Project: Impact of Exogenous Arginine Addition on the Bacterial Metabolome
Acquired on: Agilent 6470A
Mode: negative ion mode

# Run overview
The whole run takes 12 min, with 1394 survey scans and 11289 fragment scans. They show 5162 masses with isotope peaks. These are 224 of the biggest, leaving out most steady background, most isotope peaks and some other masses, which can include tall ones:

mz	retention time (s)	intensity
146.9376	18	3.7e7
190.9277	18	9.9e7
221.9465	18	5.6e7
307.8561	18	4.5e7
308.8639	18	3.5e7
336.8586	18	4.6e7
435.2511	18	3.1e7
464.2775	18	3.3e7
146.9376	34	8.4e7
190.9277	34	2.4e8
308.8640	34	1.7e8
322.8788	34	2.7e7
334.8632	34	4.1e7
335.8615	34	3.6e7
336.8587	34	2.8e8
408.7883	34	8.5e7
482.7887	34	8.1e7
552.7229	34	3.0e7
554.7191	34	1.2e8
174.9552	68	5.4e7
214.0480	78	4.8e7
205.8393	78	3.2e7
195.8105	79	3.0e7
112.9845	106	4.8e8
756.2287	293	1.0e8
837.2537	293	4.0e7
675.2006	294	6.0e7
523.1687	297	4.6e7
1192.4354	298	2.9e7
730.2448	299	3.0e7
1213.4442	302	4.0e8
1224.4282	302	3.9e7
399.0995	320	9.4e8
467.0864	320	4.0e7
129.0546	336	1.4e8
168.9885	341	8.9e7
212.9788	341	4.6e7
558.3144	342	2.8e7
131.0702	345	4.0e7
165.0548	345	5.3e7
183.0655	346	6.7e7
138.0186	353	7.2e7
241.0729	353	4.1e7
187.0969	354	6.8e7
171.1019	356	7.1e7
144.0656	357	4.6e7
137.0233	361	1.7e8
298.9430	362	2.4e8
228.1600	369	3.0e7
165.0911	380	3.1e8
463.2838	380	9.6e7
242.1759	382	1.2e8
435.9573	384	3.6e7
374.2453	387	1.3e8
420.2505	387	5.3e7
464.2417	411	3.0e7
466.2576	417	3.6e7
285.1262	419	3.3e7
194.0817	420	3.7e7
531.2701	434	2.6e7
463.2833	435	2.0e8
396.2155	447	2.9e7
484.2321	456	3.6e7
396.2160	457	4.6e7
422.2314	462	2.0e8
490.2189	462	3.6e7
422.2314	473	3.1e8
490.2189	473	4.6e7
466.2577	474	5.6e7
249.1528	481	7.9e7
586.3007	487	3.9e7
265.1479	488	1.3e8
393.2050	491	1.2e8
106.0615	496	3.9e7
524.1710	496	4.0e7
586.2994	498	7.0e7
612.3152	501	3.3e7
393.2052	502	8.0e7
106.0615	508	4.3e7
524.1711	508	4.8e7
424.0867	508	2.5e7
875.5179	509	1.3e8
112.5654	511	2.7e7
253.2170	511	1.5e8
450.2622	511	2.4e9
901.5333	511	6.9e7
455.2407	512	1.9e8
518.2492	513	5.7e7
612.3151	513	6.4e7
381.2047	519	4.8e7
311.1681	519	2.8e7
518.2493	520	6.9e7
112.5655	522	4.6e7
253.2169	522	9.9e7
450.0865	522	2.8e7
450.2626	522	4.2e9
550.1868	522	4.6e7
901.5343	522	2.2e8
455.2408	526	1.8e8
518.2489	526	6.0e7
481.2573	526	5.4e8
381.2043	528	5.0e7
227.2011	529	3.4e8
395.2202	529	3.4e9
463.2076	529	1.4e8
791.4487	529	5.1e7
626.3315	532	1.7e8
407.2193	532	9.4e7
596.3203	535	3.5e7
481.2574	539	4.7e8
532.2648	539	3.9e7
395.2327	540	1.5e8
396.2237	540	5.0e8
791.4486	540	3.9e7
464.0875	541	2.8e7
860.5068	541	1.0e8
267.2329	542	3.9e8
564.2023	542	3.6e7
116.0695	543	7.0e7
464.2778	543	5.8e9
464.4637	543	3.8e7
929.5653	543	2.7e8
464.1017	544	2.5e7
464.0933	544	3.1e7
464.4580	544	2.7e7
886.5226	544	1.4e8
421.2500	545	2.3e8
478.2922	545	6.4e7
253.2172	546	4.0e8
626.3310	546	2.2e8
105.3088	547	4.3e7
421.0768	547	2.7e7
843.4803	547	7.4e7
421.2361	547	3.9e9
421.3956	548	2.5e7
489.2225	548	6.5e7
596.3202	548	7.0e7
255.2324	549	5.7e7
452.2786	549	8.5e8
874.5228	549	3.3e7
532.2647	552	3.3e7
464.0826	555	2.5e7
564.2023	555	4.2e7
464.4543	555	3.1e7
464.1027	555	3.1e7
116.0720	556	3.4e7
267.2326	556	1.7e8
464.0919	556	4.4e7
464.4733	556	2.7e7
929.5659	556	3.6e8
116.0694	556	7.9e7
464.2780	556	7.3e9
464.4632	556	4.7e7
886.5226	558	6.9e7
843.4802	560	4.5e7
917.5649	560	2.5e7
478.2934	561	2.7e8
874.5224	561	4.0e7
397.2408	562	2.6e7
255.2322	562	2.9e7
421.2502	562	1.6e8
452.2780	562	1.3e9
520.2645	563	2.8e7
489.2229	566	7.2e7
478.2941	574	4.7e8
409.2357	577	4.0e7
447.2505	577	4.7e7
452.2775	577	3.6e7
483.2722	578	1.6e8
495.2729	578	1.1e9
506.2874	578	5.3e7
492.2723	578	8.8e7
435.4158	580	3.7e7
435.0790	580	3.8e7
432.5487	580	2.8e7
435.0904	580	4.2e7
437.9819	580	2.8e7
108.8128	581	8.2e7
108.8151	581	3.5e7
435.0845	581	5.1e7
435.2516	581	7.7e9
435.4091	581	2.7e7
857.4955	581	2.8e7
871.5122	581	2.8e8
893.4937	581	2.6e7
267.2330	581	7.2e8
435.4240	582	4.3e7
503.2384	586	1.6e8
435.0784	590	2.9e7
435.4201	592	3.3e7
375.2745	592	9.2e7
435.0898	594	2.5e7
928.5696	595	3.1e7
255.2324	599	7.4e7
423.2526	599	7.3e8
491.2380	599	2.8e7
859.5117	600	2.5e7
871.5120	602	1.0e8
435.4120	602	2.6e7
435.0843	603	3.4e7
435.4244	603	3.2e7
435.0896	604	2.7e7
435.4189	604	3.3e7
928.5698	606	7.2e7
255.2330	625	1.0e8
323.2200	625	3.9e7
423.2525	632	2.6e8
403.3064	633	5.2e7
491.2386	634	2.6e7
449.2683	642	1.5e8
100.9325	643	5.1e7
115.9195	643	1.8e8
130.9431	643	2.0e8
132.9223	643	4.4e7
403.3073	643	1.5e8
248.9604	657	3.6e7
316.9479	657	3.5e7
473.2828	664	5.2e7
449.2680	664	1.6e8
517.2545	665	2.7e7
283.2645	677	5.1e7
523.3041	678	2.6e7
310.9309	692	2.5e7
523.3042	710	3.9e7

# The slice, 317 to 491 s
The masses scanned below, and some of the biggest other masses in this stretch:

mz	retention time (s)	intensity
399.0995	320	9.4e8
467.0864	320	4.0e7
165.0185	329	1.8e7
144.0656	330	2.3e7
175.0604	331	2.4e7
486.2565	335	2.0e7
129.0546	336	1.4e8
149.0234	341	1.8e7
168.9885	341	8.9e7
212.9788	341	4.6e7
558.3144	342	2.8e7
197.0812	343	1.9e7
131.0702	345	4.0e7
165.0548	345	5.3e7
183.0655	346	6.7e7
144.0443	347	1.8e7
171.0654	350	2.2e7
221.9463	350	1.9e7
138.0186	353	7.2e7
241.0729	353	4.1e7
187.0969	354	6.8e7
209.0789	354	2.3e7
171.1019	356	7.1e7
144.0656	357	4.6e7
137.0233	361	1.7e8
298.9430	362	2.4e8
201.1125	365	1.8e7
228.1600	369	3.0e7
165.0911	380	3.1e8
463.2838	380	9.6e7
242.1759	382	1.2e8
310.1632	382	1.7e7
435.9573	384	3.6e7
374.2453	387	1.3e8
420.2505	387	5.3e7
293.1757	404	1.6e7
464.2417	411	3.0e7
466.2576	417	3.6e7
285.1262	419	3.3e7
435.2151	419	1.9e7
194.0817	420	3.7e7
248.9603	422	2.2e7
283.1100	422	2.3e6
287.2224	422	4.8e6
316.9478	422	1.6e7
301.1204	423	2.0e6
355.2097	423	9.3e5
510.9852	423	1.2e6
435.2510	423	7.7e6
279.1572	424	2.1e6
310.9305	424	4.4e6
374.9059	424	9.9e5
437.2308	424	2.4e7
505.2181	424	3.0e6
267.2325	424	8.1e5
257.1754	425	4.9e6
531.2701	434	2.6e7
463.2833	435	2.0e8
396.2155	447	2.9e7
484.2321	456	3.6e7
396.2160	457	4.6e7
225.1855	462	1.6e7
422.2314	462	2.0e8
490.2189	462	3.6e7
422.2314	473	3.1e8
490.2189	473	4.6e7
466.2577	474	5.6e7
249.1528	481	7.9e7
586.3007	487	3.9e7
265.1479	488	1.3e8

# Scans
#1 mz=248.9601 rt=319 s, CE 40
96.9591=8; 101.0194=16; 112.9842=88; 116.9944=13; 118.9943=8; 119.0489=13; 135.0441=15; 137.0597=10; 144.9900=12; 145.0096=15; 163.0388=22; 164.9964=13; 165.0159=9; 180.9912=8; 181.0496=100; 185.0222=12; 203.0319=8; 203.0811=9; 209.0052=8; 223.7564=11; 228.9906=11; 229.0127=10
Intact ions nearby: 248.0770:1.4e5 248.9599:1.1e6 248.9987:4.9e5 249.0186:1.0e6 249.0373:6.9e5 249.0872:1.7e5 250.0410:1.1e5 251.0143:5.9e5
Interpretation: Unassigned. The spectrum may be mixed.

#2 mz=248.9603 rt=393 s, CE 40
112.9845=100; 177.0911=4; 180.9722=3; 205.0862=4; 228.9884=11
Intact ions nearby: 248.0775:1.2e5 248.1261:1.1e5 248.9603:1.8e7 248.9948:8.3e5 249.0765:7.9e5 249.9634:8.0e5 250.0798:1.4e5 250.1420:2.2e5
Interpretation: Likely salt cluster ion: C4O4F6Na-.

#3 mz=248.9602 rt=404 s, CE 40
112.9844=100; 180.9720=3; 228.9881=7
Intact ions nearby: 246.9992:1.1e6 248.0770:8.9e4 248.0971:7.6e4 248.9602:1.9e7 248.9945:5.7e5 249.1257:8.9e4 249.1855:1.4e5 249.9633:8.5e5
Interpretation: Likely salt cluster ion: C4O4F6Na-.

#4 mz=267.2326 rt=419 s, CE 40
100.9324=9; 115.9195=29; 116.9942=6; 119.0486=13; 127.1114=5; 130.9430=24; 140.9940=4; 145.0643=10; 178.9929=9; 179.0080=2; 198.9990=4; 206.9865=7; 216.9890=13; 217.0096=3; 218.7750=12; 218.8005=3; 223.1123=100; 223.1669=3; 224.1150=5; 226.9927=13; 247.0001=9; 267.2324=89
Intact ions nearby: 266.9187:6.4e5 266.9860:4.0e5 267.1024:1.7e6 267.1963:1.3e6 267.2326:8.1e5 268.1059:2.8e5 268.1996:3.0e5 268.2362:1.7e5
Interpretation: Composition C17H31O2-; not identified further. A better scan would help confirm this. The spectrum may be mixed.

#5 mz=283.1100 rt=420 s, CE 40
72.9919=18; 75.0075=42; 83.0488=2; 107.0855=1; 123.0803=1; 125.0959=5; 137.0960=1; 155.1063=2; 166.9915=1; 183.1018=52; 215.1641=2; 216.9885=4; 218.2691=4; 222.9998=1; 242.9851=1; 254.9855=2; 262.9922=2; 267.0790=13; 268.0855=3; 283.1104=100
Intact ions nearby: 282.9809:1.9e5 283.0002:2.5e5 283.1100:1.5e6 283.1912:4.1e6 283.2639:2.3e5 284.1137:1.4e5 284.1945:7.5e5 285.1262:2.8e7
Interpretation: Best ion formula, uncertain: C14H20O4P-. This ion alone may not settle the call. The spectrum may be mixed.

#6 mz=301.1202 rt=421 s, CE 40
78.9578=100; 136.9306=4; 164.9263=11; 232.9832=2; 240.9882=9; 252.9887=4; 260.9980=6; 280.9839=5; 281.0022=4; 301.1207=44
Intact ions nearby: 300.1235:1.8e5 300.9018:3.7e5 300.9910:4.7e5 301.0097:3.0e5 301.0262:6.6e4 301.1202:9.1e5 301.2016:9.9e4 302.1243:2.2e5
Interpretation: Ion C14H22O5P-, likely [M-H]- of C14H23O5P; structure open. The spectrum may be mixed.
Fragment ions:
  78.9578 O3P-
  301.1207 C14H22O5P- precursor

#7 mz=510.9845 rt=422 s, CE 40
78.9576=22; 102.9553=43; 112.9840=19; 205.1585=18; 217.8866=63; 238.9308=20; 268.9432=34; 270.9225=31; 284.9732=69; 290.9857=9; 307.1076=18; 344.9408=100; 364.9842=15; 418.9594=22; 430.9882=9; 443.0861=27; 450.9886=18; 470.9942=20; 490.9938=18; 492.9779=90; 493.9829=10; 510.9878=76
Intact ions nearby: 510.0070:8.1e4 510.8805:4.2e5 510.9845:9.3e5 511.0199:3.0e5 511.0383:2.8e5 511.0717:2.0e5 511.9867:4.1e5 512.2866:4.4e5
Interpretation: Likely inorganic or metal-containing ion. The spectrum may be mixed.

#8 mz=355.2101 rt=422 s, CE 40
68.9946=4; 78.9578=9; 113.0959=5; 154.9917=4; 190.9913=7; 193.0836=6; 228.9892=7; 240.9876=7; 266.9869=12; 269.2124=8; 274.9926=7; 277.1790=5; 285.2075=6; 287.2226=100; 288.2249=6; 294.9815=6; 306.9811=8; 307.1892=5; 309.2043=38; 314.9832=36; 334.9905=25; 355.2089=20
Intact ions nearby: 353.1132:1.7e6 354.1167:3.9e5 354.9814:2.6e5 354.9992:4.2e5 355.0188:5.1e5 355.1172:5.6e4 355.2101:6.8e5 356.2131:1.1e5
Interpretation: Best ion formula, uncertain: C17H32NaO6-. This ion alone may not settle the call. The spectrum may be mixed.
Fragment ions:
  68.9946 CH2NaO2-
  113.0959 C7H13O-
  193.0836 C9H14NaO3- (C8H18O3 lost)
  269.2124 C16H29O3- (CH3NaO3 lost)
  277.1790 C17H25O3-
  287.2226 C16H31O4- (CHNaO2 lost)
  307.1892 C16H28NaO4- (CH4O2 lost)
  309.2043 C16H30NaO4- (CH2O2 lost)
  355.2089 C17H32NaO6- precursor

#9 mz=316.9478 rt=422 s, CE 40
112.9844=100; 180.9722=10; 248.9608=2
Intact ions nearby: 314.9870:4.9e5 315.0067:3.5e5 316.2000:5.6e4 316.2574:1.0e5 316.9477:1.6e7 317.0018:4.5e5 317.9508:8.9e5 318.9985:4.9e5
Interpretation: Likely salt cluster ion: C5HO6F6Na2-.

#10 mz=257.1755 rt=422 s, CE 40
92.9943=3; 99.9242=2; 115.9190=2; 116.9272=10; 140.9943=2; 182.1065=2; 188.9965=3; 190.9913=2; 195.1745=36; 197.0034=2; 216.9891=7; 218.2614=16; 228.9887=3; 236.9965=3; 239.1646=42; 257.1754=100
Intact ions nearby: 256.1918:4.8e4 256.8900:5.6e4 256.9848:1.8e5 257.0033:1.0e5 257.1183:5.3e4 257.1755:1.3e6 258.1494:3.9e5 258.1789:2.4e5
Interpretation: [M-H]- of C14H26O4; a weak lead is Tetradecanedioic acid, O=C(O)CCCCCCCCCCCCC(=O)O or something close to it. Class: Fatty Acyls.
Fragment ions:
  195.1745 C13H23O- (CH2O3 lost)
  239.1646 C14H23O3- (H2O lost)
  257.1754 C14H25O4- precursor

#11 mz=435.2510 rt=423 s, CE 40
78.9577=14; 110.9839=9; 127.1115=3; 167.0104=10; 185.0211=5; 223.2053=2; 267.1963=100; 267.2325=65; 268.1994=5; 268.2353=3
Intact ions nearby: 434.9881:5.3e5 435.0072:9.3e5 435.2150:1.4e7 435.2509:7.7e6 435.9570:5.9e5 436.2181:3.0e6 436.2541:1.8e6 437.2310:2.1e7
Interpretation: Probably LPA 18:1, C21H41O7P, as [M-H]-. A better scan would help confirm this. The spectrum may be mixed.
Fragment ions:
  78.9577 O3P-
  110.9839 CH4O4P-
  167.0104 C4H8O5P-
  185.0211 C4H10O6P-
  267.1963 C16H27O3- (C5H13O4P lost)
  267.2325 C17H31O2- (C4H9O5P lost)

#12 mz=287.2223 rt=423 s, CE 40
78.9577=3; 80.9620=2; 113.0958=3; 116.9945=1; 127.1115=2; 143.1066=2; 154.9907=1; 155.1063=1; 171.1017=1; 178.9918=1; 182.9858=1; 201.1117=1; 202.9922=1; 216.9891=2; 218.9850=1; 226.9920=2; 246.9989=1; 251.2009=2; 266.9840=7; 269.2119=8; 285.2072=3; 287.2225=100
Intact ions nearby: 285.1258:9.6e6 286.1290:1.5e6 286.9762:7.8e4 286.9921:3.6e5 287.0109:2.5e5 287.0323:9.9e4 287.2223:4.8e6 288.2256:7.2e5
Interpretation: Ion C16H31O4-, likely [M-H]- of C16H32O4; structure open.

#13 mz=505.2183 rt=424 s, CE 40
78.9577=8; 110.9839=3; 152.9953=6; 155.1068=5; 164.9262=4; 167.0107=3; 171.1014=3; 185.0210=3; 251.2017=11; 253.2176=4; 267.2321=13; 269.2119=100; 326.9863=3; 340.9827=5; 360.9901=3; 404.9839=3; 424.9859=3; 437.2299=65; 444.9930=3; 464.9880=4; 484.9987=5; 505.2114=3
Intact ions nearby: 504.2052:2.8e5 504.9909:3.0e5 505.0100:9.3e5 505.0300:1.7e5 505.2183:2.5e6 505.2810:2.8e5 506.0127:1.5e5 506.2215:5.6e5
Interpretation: Candidate ion formulas, none certain: C23H38O10P- 0.57. Top candidate: [M-H]- of C23H39O10P. Assuming C23H38O10P-: fragment formulas: 269.2119 C16H29O3-, 267.2321 C17H31O2-, 251.2017 C16H27O2-, 155.1068 C9H15O2-, 152.9953 C3H6O5P-, 78.9577 O3P-.

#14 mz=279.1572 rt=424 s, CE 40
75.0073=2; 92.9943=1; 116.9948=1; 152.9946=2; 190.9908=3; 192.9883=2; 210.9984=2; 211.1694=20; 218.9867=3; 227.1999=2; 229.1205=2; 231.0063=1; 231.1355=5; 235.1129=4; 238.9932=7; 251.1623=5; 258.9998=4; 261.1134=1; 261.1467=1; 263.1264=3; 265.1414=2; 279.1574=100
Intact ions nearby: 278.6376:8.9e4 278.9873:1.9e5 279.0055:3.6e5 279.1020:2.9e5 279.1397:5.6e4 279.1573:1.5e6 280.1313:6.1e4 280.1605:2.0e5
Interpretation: Appears at about the same time as scan 10, and together they fit one molecule, C14H26O4, as [M-H]- there and [M+Na-2H]- here. A weak lead: FA 14:1;O2, C14H26O4, [M+Na-2H]-. This ion alone may not settle the call.
Fragment ions:
  75.0073 C2H3O3-
  92.9943 C3H2NaO2- (C11H22O2 lost)
  211.1694 C13H23O2- (CHNaO2 lost)
  231.1355 C13H20NaO2- (CH4O2 lost)
  251.1623 C13H24NaO3- (CO lost)
  261.1467 C14H22NaO3- (H2O lost)
  263.1264 C13H20NaO4- (CH4 lost)
  265.1414 C13H22NaO4- (CH2 lost)
  279.1574 C14H24NaO4- precursor

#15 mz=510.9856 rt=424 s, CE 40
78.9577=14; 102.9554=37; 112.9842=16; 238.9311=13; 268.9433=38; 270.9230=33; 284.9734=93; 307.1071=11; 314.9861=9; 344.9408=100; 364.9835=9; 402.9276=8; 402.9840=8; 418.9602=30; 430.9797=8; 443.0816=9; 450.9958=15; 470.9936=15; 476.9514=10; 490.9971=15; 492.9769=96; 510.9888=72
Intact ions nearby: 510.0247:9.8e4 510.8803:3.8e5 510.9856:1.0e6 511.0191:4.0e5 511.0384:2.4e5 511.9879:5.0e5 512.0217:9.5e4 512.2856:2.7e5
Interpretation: Likely inorganic or metal-containing ion.

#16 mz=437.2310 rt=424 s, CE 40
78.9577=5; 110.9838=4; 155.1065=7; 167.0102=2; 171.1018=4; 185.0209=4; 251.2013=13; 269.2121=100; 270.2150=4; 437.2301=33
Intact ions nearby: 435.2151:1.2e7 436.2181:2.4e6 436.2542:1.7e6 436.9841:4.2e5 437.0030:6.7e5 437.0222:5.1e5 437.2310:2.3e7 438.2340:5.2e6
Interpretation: Ion C20H38O8P-, likely [M-H]- of C20H39O8P; structure open.
Fragment ions:
  78.9577 O3P-
  110.9838 CH4O4P-
  155.1065 C9H15O2-
  185.0209 C4H10O6P-
  251.2013 C16H27O2- (C4H11O6P lost)
  269.2121 C16H29O3- (C4H9O5P lost)
  437.2301 C20H38O8P- precursor

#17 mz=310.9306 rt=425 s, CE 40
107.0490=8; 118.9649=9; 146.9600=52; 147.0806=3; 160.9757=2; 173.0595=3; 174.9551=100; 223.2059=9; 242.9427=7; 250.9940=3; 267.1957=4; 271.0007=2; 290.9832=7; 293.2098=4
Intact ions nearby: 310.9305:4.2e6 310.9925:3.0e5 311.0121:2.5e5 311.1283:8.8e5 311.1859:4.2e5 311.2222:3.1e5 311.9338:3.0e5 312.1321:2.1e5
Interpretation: Likely inorganic or metal-containing ion.

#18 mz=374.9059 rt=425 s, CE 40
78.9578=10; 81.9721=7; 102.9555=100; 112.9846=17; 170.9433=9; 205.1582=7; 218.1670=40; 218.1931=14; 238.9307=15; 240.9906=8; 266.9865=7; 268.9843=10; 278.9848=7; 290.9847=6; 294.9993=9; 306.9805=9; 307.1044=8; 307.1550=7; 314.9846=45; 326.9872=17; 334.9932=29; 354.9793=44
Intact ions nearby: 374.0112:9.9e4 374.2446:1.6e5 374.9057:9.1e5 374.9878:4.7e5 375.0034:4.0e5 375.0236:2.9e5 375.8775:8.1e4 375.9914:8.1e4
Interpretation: Likely inorganic or metal-containing ion. A better scan would help confirm this. The spectrum may be mixed.

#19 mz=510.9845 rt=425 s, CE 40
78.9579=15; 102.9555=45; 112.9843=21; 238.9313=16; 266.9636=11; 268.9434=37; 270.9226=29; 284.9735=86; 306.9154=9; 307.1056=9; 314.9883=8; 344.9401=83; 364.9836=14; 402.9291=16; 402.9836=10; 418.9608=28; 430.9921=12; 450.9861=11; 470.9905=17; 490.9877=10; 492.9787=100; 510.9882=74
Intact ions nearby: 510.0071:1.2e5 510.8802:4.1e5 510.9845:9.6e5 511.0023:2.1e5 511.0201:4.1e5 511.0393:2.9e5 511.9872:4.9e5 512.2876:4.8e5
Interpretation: Likely inorganic or metal-containing ion. The spectrum may be mixed.

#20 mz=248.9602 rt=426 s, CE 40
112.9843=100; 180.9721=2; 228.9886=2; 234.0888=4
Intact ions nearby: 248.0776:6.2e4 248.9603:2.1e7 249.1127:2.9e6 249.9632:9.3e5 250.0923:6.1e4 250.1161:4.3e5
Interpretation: Likely salt cluster ion: C4O4F6Na-.

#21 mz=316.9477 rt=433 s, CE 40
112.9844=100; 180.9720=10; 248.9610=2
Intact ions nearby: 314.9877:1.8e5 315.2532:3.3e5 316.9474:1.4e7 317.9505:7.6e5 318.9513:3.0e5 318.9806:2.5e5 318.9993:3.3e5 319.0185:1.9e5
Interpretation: Likely salt cluster ion: C5HO6F6Na2-.

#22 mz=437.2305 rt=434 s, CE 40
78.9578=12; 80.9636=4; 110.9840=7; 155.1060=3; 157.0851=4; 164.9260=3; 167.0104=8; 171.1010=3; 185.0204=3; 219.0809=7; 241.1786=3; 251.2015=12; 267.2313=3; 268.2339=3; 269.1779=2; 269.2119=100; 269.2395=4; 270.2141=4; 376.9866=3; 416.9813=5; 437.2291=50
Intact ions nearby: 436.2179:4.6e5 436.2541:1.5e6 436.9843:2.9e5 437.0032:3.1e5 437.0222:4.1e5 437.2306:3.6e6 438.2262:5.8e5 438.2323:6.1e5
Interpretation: Best ion formula, uncertain: C20H38O8P-.
Fragment ions:
  78.9578 O3P-
  110.9840 CH4O4P-
  157.0851 C8H13O3-
  167.0104 C4H8O5P-
  219.0809 C16H11O-
  251.2015 C16H27O2- (C4H11O6P lost)
  269.2119 C16H29O3- (C4H9O5P lost)
  437.2291 C20H38O8P- precursor

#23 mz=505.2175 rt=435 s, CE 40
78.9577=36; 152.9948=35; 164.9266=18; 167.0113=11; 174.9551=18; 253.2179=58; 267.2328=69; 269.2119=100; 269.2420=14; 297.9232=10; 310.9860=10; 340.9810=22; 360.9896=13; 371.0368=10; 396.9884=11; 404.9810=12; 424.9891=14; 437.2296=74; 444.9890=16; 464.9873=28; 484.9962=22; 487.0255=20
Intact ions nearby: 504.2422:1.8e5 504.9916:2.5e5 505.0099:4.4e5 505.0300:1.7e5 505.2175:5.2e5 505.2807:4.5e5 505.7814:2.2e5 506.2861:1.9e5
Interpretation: Elutes with scan 16, and together they fit one molecule, C20H39O8P, as [M-H]- there and [M-H+HCOONa]- here. So this ion is probably C21H39NaO10P-.
Fragment ions:
  78.9577 O3P-
  267.2328 C17H31O2-
  269.2119 C16H29O3-
  437.2296 C20H38O8P- (CHNaO2 lost)

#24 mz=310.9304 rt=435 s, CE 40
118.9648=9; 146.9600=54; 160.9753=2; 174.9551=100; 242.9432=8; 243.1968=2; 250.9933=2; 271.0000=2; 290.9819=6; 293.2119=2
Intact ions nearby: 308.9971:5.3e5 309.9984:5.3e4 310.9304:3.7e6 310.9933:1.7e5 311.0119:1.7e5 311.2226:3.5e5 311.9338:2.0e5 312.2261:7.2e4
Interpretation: Likely inorganic or metal-containing ion.

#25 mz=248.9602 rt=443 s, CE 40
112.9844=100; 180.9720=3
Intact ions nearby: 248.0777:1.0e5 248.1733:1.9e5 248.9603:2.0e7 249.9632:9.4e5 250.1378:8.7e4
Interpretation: Likely salt cluster ion: C4O4F6Na-.

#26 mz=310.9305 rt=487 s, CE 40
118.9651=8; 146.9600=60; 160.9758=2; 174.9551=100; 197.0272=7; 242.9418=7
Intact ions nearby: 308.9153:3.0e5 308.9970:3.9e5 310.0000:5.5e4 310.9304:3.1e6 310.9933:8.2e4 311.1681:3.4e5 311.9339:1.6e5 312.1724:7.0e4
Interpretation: Likely inorganic or metal-containing ion.

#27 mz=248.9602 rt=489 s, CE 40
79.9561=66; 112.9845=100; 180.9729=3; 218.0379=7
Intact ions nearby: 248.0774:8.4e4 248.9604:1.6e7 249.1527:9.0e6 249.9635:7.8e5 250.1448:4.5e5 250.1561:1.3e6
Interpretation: Likely inorganic or metal-containing ion.

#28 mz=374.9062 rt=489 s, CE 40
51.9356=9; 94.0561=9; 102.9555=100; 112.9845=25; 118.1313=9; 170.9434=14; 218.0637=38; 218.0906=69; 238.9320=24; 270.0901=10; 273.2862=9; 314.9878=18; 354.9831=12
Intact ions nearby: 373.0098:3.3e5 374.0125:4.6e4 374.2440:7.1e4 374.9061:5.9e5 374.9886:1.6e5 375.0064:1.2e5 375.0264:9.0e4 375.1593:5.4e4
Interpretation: Likely salt cluster ion: C5H5O10ClNa5-. A better scan would help confirm this.

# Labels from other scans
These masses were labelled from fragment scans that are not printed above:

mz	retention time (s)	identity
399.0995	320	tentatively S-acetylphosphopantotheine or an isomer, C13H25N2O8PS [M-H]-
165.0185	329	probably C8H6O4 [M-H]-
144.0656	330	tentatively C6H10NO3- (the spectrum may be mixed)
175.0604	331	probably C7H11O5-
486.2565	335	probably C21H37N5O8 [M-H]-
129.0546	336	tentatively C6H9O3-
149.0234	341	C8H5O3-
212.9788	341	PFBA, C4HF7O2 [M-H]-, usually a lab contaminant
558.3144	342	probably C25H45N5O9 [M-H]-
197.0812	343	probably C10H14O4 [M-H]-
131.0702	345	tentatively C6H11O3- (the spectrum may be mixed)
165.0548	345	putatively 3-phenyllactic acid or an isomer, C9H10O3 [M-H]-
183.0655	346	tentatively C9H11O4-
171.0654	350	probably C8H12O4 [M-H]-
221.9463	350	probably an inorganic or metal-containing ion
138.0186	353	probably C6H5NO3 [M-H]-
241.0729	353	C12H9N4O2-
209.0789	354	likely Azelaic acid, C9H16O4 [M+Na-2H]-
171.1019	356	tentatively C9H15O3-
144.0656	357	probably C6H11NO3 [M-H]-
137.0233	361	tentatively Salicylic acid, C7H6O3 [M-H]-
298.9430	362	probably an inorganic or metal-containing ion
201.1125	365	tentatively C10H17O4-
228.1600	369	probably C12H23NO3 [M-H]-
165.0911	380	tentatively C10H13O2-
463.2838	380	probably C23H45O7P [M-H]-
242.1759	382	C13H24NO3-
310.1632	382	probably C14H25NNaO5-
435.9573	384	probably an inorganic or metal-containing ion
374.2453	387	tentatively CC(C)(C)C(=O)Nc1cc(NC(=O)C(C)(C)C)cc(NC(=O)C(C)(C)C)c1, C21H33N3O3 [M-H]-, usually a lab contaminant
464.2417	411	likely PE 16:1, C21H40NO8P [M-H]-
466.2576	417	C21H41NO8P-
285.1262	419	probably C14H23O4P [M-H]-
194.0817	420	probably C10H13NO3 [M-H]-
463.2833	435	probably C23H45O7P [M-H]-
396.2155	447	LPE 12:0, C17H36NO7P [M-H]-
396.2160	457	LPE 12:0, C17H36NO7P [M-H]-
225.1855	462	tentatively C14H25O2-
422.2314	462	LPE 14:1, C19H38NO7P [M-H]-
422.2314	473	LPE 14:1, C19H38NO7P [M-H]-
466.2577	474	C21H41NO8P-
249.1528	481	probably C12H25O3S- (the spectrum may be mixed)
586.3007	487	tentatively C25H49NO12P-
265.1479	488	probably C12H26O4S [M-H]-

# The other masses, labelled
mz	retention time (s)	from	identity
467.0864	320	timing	probably [M-H+HCOONa]- of the molecule that gives 399.0995 (tentatively S-acetylphosphopantotheine or an isomer)
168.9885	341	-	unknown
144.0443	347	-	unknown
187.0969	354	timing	probably [M-H]- of the molecule that gives 209.0789 (likely Azelaic acid)
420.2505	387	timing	probably [M+HCOO]- of the molecule that gives 374.2453 (C21H33N3O3), usually a lab contaminant
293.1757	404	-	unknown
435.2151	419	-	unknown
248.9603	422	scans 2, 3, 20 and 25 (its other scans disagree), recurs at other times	probably a salt cluster ion (perhaps background, or a peak's tail)
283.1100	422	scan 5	tentatively C14H20O4P- (the spectrum may be mixed)
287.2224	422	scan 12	probably C16H32O4 [M-H]-
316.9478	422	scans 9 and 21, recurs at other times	probably a salt cluster ion (perhaps background, or a peak's tail)
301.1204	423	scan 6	probably C14H23O5P [M-H]- (the spectrum may be mixed)
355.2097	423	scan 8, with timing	probably [M-H+HCOONa]- of the molecule that gives 287.2224 (C16H32O4)
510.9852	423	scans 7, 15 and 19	probably an inorganic or metal-containing ion
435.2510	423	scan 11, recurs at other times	likely LPA 18:1, C21H41O7P [M-H]- (the spectrum may be mixed) (perhaps background, or a peak's tail)
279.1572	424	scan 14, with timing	probably [M+Na-2H]- of the molecule that gives 257.1754 (tentatively Tetradecanedioic acid or an isomer)
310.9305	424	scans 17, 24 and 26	probably an inorganic or metal-containing ion
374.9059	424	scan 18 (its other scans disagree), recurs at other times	probably an inorganic or metal-containing ion (perhaps background, or a peak's tail)
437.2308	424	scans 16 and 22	probably C20H39O8P [M-H]-
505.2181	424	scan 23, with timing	probably [M-H+HCOONa]- of the molecule that gives 437.2308 (C20H39O8P)
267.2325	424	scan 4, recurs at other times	probably C17H31O2- (the spectrum may be mixed) (perhaps background, or a peak's tail)
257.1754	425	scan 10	tentatively Tetradecanedioic acid or an isomer, C14H26O4 [M-H]-
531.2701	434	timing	probably [M-H+HCOONa]- of the molecule that gives 463.2833 (C23H45O7P)
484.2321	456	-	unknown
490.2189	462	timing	probably [M-H+HCOONa]- of the molecule that gives 422.2314 (LPE 14:1)
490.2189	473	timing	probably [M-H+HCOONa]- of the molecule that gives 422.2314 (LPE 14:1)

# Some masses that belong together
- At 320 s, 2 masses probably come from one molecule, tentatively S-acetylphosphopantotheine or an isomer (C13H25N2O8PS): 399.0995 [M-H]- and 467.0864 [M-H+HCOONa]-.
- At 354 s, 2 masses probably come from one molecule, likely Azelaic acid (C9H16O4): 209.0789 [M+Na-2H]- and 187.0969 [M-H]-.
- At 387 s, 2 masses probably come from one molecule, tentatively CC(C)(C)C(=O)Nc1cc(NC(=O)C(C)(C)C)cc(NC(=O)C(C)(C)C)c1 (C21H33N3O3), usually a lab contaminant: 374.2453 [M-H]- and 420.2505 [M+HCOO]-.
- At 422 s, 2 masses probably come from one molecule, C16H32O4: 287.2224 [M-H]- and 355.2097 [M-H+HCOONa]-.
- At 424 s, 2 masses probably come from one molecule, C20H39O8P: 437.2308 [M-H]- and 505.2181 [M-H+HCOONa]-.
- At 425 s, 2 masses probably come from one molecule, tentatively Tetradecanedioic acid or an isomer (C14H26O4): 257.1754 [M-H]- and 279.1572 [M+Na-2H]-.
- At 435 s, 2 masses probably come from one molecule, C23H45O7P: 463.2833 [M-H]- and 531.2701 [M-H+HCOONa]-.
- At 462 s, 2 masses probably come from one molecule, LPE 14:1 (C19H38NO7P): 422.2314 [M-H]- and 490.2189 [M-H+HCOONa]-.
- At 473 s, 2 masses probably come from one molecule, LPE 14:1 (C19H38NO7P): 422.2314 [M-H]- and 490.2189 [M-H+HCOONa]-.